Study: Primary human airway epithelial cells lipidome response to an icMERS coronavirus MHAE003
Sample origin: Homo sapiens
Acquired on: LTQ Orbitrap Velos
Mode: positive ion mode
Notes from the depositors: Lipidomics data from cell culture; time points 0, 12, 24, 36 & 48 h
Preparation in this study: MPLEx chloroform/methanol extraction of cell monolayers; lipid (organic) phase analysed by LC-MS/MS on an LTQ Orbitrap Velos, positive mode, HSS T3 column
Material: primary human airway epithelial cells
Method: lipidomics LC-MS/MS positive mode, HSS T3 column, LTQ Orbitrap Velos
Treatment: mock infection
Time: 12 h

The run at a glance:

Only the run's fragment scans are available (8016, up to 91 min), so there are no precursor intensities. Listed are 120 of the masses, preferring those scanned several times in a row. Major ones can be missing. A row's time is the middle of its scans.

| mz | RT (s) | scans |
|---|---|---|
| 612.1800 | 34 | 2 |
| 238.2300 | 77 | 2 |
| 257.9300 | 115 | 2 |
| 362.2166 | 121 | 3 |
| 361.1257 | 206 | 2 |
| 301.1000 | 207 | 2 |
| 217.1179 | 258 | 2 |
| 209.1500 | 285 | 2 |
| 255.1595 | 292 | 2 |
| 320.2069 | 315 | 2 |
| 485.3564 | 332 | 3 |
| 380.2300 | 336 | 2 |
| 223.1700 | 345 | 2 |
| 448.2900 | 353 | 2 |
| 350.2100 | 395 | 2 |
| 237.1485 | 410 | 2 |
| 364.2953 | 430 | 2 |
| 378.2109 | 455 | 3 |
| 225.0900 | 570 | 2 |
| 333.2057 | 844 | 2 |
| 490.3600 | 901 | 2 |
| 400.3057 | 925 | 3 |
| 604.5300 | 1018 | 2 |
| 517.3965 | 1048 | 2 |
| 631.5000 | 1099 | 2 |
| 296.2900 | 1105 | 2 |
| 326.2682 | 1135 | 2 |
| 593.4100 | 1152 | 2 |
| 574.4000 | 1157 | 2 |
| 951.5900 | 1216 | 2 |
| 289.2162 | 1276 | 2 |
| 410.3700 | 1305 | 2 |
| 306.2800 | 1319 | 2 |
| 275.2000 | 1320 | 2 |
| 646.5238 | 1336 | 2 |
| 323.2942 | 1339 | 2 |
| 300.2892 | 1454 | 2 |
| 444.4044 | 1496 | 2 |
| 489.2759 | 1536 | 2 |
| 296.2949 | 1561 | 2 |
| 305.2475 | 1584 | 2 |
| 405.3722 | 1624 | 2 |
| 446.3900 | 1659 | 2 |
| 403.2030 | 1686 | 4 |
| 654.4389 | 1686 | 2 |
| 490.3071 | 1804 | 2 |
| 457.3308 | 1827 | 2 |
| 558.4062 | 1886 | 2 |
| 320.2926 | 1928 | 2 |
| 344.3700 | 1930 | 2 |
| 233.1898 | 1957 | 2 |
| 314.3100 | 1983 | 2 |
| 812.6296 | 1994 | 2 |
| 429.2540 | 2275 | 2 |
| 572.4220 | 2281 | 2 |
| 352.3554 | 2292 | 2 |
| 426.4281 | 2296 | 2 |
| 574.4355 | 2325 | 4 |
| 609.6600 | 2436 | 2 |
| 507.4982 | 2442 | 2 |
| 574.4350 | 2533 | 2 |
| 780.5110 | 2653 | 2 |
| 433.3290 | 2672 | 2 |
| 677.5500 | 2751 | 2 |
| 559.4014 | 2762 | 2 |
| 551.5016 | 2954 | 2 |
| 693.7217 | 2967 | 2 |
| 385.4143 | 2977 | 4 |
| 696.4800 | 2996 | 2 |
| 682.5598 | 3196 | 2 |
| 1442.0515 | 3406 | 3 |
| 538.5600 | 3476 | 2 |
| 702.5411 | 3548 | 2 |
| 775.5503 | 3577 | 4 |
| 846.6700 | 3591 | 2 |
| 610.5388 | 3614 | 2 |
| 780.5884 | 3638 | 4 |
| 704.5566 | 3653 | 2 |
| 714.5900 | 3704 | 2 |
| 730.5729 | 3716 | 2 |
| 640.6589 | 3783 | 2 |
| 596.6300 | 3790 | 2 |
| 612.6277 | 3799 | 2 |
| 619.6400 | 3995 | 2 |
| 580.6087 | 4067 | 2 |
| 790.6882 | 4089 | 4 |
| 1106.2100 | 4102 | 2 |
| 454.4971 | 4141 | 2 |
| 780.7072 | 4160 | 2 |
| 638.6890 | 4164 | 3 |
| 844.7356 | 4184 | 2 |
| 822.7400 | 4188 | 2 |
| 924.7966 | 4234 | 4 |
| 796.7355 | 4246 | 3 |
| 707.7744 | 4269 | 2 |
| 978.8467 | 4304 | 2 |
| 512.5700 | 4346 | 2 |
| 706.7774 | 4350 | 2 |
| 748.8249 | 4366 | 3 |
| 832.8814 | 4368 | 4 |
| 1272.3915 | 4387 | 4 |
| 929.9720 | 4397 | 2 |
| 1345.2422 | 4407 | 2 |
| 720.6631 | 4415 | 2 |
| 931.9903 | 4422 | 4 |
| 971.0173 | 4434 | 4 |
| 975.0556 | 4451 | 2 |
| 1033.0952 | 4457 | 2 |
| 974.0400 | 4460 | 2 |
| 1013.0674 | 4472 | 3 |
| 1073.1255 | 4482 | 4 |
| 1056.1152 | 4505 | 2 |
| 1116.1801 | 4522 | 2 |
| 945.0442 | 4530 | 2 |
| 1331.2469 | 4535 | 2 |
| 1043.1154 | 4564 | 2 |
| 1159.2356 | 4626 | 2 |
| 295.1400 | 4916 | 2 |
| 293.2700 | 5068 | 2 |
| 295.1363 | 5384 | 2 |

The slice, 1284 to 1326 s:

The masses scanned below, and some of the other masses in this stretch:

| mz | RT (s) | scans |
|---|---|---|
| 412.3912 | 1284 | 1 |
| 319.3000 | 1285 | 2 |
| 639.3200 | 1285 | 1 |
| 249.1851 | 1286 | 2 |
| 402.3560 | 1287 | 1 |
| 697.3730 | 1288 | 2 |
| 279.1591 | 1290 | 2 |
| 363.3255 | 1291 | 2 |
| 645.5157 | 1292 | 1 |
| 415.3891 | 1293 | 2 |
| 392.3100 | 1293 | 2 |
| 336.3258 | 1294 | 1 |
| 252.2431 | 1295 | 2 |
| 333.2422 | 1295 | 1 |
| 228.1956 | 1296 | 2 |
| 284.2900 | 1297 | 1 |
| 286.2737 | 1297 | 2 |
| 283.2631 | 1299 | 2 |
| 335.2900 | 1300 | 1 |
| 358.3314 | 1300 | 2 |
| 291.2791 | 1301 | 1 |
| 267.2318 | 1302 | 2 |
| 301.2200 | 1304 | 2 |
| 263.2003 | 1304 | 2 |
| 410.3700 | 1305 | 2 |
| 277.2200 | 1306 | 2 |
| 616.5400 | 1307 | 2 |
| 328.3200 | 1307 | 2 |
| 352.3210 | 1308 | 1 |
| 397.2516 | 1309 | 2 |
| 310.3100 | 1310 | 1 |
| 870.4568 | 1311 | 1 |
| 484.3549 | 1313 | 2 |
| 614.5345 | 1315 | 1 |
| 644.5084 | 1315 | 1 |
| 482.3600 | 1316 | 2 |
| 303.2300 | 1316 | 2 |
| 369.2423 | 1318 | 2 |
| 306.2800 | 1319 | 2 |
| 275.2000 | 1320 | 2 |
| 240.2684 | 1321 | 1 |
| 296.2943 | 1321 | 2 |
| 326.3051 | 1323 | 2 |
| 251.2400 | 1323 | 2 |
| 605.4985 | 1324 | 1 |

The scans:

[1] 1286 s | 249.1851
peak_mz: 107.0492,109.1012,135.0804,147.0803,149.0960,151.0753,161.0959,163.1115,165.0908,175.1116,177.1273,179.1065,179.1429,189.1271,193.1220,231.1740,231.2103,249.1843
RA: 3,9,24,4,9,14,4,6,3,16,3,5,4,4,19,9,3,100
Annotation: C16H25O2+; most likely C16H24O2 as [M+H]+. No structure assigned.
Peak formulas, by exact mass: 249.1843: precursor; 231.1740: C16H23O+ (H2O lost); 193.1220: C12H17O2+ (C4H8 lost); 189.1271: C13H17O+ (C3H8O lost); 179.1429: C12H19O+ (C4H6O lost); 179.1065: C11H15O2+ (C5H10 lost); 177.1273: C12H17O+ (C4H8O lost); 175.1116: C12H15O+ (C4H10O lost); 165.0908: C10H13O2+ (C6H12 lost); 163.1115: C11H15O+ (C5H10O lost); 161.0959: C11H13O+ (C5H12O lost); 151.0753: C9H11O2+ (C7H14 lost); 149.0960: C10H13O+; 147.0803: C10H11O+; 135.0804: C9H11O+; 109.1012: C8H13+; 107.0492: C7H7O+

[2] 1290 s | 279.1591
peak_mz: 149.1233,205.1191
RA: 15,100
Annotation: Tentative composition C16H23O4+. This scan alone may not settle the call. Much of the strong signal is not assigned to this ion.

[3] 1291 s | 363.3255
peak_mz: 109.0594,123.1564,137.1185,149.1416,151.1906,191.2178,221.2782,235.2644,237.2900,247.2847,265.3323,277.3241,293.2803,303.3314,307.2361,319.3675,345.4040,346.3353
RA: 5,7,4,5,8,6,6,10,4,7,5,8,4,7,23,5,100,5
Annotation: Tentative composition C24H43O2+. This scan alone may not settle the call. Much of the strong signal is not assigned to this ion.

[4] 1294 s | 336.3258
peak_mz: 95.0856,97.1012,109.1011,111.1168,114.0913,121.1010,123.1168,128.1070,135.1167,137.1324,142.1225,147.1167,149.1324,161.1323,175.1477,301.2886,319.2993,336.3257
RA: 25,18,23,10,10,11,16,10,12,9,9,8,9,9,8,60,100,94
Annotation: Tentatively the lipid FA 22:2 amide (C22H41NO, [M+H]+).
Peak formulas, by exact mass: 336.3257: precursor; 319.2993: C22H39O+ (NH3 lost); 301.2886: C22H37+ (H2O + NH3 lost); 175.1477: C13H19+; 161.1323: C12H17+; 149.1324: C11H17+; 147.1167: C11H15+; 142.1225: C8H16NO+; 137.1324: C10H17+; 135.1167: C10H15+; 128.1070: C7H14NO+; 123.1168: C9H15+; 121.1010: C9H13+; 114.0913: C6H12NO+; 111.1168: C8H15+; 109.1011: C8H13+; 97.1012: C7H13+; 95.0856: C7H11+

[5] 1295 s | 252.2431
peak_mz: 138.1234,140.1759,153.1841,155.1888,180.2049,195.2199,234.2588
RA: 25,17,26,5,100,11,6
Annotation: The ion is C15H30N3+. This scan alone may not settle the call. Much of the strong signal is not assigned to this ion.

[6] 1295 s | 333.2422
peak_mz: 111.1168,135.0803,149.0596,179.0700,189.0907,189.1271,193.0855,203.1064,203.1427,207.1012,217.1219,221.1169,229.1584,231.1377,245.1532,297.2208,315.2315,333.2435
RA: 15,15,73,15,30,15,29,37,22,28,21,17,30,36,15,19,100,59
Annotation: The ion is C21H33O3+.
Peak formulas, by exact mass: 333.2435: precursor; 315.2315: C21H31O2+ (H2O lost); 297.2208: C21H29O+ (2 H2O lost); 245.1532: C16H21O2+ (C5H12O lost); 231.1377: C15H19O2+; 229.1584: C16H21O+; 221.1169: C13H17O3+; 217.1219: C14H17O2+; 207.1012: C12H15O3+; 203.1427: C14H19O+; 203.1064: C13H15O2+; 193.0855: C11H13O3+; 189.1271: C13H17O+; 189.0907: C12H13O2+; 179.0700: C10H11O3+; 149.0596: C9H9O2+; 135.0803: C9H11O+; 111.1168: C8H15+

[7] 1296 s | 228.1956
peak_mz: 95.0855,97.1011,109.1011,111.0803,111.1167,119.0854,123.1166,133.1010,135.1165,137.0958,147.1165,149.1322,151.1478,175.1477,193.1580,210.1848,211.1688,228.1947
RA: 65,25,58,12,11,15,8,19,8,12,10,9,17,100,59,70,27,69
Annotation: The ion is C13H26NO2+.
Peak formulas, by exact mass: 228.1947: precursor; 211.1688: C13H23O2+ (NH3 lost); 210.1848: C13H24NO+ (H2O lost); 193.1580: C13H21O+ (H2O + NH3 lost); 175.1477: C13H19+ (2 H2O + NH3 lost); 151.1478: C11H19+ (C2H7NO2 lost); 149.1322: C11H17+; 147.1165: C11H15+; 135.1165: C10H15+; 133.1010: C10H13+; 123.1166: C9H15+; 119.0854: C9H11+; 111.1167: C8H15+; 111.0803: C7H11O+; 109.1011: C8H13+; 97.1011: C7H13+; 95.0855: C7H11+

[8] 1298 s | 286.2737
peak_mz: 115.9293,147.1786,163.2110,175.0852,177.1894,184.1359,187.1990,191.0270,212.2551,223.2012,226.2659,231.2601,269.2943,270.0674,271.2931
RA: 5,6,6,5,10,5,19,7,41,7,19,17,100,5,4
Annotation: The ion is C17H36NO2+. Much of the strong signal is not assigned to this ion.

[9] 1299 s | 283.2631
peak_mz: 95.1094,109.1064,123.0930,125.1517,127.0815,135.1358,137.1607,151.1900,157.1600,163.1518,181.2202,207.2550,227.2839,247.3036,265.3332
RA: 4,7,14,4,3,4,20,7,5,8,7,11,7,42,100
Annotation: The ion is C18H35O2+. This scan alone may not settle the call. Much of the strong signal is not assigned to this ion.

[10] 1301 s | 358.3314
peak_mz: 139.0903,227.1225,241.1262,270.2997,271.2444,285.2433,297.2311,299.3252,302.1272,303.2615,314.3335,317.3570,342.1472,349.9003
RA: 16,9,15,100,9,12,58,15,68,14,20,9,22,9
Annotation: Tentative composition C21H44NO3+. This scan alone may not settle the call. Much of the strong signal is not assigned to this ion.

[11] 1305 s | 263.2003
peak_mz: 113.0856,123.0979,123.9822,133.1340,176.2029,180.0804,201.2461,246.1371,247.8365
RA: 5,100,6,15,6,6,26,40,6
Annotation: The ion is C17H27O2+. This scan alone may not settle the call. Much of the strong signal is not assigned to this ion.

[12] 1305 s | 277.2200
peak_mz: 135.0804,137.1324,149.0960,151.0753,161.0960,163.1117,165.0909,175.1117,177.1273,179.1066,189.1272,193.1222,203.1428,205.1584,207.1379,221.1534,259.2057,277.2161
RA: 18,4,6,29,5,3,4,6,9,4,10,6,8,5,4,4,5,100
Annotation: No formula scored well. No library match.

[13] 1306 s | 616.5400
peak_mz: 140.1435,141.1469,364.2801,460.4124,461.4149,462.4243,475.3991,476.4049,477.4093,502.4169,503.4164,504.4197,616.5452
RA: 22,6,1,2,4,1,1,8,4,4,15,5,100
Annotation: Reads as inorganic or metal-containing ion. This scan alone may not settle the call.

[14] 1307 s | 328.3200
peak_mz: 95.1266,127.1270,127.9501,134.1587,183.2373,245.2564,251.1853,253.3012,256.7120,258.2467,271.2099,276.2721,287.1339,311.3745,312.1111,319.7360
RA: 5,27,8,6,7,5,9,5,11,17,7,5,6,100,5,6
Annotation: The ion is C20H42NO2+. Much of the strong signal is not assigned to this ion.

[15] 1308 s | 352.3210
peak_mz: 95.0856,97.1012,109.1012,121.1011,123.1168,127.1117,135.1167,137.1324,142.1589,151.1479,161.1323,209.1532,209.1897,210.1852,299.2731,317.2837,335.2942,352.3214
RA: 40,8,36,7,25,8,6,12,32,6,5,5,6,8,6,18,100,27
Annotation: The ion is C22H42NO2+.
Peak formulas, by exact mass: 352.3214: precursor; 335.2942: C22H39O2+ (NH3 lost); 317.2837: C22H37O+ (H2O + NH3 lost); 299.2731: C22H35+ (2 H2O + NH3 lost); 210.1852: C13H24NO+; 209.1897: C14H25O+; 209.1532: C13H21O2+; 161.1323: C12H17+; 151.1479: C11H19+; 142.1589: C9H20N+; 137.1324: C10H17+; 135.1167: C10H15+; 127.1117: C8H15O+; 123.1168: C9H15+; 121.1011: C9H13+; 109.1012: C8H13+; 97.1012: C7H13+; 95.0856: C7H11+

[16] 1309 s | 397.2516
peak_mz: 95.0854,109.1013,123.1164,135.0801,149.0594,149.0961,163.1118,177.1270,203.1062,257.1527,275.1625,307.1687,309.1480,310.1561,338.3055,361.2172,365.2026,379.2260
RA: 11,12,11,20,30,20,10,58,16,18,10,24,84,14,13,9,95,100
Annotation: Small ions: 123.1164 C9H15+, 109.1013 C8H13+, 95.0854 C7H11+. No formula scored well. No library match.

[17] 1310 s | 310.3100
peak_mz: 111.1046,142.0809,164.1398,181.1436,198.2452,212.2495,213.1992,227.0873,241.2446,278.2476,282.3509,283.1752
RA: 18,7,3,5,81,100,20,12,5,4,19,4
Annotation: Tentative composition C20H40NO+. Much of the strong signal is not assigned to this ion.

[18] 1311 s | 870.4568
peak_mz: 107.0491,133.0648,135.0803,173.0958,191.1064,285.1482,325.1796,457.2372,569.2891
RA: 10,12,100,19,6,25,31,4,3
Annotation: C54H64NO9+; most likely C54H60O9 as [M+NH4]+. No structure assigned.
Peak formulas, by exact mass: 457.2372: C30H33O4+; 325.1796: C21H25O3+; 285.1482: C18H21O3+; 191.1064: C12H15O2+; 173.0958: C12H13O+; 135.0803: C9H11O+; 133.0648: C9H9O+; 107.0491: C7H7O+
Candidates for C54H60O9 [M+NH4]+, with the chance of each: CC1(C)c2ccc(cc2)OCC(O)COc2ccc(cc2)C(C)(C)c2ccc(cc2)OCC(O)COc2ccc(cc2)C(C)(C)c2ccc(cc2)OCC(O)COc2ccc1cc2 (0.16); CC(C)(c1ccc(O)cc1)c1ccc(OCC(O)COc2ccc(C(C)(C)c3ccc(OCC(O)COc4ccc(C(C)(C)c5ccc(OCC6CO6)cc5)cc4)cc3)cc2)cc1 (in silico) (0.06); C=C(C)c1ccccc1OCC(O)COc1ccc(C(C)(C)c2ccc(OCC(O)COc3ccc(C(C)(C)c4ccc(OCC(O)COc5ccccc5)cc4)cc3)cc2)cc1 (in silico) (0.03); something else (0.75)

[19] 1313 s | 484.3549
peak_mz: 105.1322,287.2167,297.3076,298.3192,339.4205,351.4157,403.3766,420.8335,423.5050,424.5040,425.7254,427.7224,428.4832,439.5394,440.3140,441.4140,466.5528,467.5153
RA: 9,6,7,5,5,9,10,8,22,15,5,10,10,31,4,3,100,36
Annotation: Tentative composition C24H53NO6P+. What was isolated is the M+2 isotope of that ion.

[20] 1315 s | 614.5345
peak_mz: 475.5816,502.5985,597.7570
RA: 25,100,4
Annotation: Reads as inorganic or metal-containing ion. This scan alone may not settle the call.

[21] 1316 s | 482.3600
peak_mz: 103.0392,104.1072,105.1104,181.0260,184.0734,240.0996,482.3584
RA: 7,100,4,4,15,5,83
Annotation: [M+H]+ of LPC O-16:0, C24H52NO6P; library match, given at the level the spectrum supports. The spectrum does not separate it from PC O-16:0.
Peak formulas, by exact mass: 482.3584: precursor; 240.0996: C8H19NO5P+; 184.0734: C5H15NO4P+; 181.0260: C5H10O5P+; 104.1072: C5H14NO+

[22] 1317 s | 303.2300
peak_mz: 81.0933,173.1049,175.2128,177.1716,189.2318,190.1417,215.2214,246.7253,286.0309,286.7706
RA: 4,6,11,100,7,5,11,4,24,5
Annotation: Tentative composition C20H31O2+. This scan alone may not settle the call. Much of the strong signal is not assigned to this ion.

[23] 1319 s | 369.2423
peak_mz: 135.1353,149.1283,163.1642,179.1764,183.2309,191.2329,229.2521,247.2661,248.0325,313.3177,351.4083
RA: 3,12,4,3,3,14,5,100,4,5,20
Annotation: The ion is C24H33O3+. This scan alone may not settle the call. Much of the strong signal is not assigned to this ion.

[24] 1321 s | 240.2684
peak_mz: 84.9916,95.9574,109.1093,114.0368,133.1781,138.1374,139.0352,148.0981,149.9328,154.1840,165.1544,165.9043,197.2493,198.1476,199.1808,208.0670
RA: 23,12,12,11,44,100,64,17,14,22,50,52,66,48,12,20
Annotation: Tentative composition C16H34N+. This scan alone may not settle the call. Much of the strong signal is not assigned to this ion.

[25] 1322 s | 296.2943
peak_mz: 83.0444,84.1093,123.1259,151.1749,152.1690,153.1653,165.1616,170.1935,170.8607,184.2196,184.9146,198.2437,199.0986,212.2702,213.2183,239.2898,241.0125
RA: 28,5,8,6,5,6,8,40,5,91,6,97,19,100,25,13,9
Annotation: Tentative composition C19H38NO+. This scan alone may not settle the call. Much of the strong signal is not assigned to this ion.

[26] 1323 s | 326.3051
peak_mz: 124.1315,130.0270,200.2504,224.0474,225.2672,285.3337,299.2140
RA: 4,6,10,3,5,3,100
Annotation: The ion is C20H40NO2+. Much of the strong signal is not assigned to this ion.

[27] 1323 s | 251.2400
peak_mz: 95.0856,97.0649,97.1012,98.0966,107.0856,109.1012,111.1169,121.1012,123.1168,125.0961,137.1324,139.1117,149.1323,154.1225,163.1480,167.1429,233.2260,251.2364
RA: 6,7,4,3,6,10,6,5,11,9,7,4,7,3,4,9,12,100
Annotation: No formula scored well. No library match.

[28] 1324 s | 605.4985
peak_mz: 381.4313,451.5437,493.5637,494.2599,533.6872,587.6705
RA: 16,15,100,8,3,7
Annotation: Reads as inorganic or metal-containing ion. This scan alone may not settle the call.

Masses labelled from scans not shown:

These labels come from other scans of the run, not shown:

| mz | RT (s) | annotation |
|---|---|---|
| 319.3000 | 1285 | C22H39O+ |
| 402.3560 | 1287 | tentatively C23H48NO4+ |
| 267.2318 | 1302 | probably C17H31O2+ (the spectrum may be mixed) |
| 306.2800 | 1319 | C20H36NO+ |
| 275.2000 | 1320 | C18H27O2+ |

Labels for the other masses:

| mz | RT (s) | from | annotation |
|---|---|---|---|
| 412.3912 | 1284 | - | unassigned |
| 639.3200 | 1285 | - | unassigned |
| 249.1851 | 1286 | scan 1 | probably C16H24O2 [M+H]+ |
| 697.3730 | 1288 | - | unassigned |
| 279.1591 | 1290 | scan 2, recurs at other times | tentatively C16H23O4+ (the spectrum may be mixed) (perhaps background, or a peak's tail) |
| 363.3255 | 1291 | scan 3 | tentatively C24H43O2+ (the spectrum may be mixed) |
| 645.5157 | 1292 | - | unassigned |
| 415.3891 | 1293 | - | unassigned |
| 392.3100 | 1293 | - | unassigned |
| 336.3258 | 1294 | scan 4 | tentatively FA 22:2 amide, C22H41NO [M+H]+, usually a lab contaminant |
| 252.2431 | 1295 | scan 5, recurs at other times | probably C15H30N3+ (the spectrum may be mixed) (perhaps background, or a peak's tail) |
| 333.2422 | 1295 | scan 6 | C21H33O3+ |
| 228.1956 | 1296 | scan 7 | C13H26NO2+ |
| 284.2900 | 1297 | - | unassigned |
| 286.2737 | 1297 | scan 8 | probably C17H36NO2+ (the spectrum may be mixed) |
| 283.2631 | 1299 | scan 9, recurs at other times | probably C18H35O2+ (the spectrum may be mixed) (perhaps background, or a peak's tail) |
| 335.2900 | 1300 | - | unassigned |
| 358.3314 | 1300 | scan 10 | tentatively C21H44NO3+ (the spectrum may be mixed) |
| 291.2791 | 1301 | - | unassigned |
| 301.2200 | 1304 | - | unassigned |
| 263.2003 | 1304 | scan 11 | probably C17H27O2+ (the spectrum may be mixed) |
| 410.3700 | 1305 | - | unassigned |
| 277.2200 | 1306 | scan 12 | unassigned |
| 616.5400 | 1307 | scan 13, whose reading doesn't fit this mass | unassigned |
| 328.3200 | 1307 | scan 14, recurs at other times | probably C20H42NO2+ (the spectrum may be mixed) (perhaps background, or a peak's tail) |
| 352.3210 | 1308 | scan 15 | C22H42NO2+ |
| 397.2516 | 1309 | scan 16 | unassigned |
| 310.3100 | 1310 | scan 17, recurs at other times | tentatively C20H40NO+ (the spectrum may be mixed) (perhaps background, or a peak's tail) |
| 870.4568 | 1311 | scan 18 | probably C54H60O9 [M+NH4]+ |
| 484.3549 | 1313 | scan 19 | perhaps an isotope peak of C24H53NO6P+ |
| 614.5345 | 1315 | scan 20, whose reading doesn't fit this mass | unassigned |
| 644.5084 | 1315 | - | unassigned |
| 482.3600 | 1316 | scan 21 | putatively LPC O-16:0 or an isomer, C24H52NO6P [M+H]+ |
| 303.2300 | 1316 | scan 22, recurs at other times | tentatively C20H31O2+ (the spectrum may be mixed) (perhaps background, or a peak's tail) |
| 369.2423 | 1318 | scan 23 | probably C24H33O3+ (the spectrum may be mixed) |
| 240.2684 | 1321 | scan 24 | tentatively C16H34N+ (the spectrum may be mixed) |
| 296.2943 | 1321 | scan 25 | tentatively C19H38NO+ (the spectrum may be mixed) |
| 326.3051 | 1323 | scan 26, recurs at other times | probably C20H40NO2+ (the spectrum may be mixed) (perhaps background, or a peak's tail) |
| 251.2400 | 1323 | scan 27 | unassigned |
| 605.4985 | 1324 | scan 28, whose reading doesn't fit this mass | unassigned |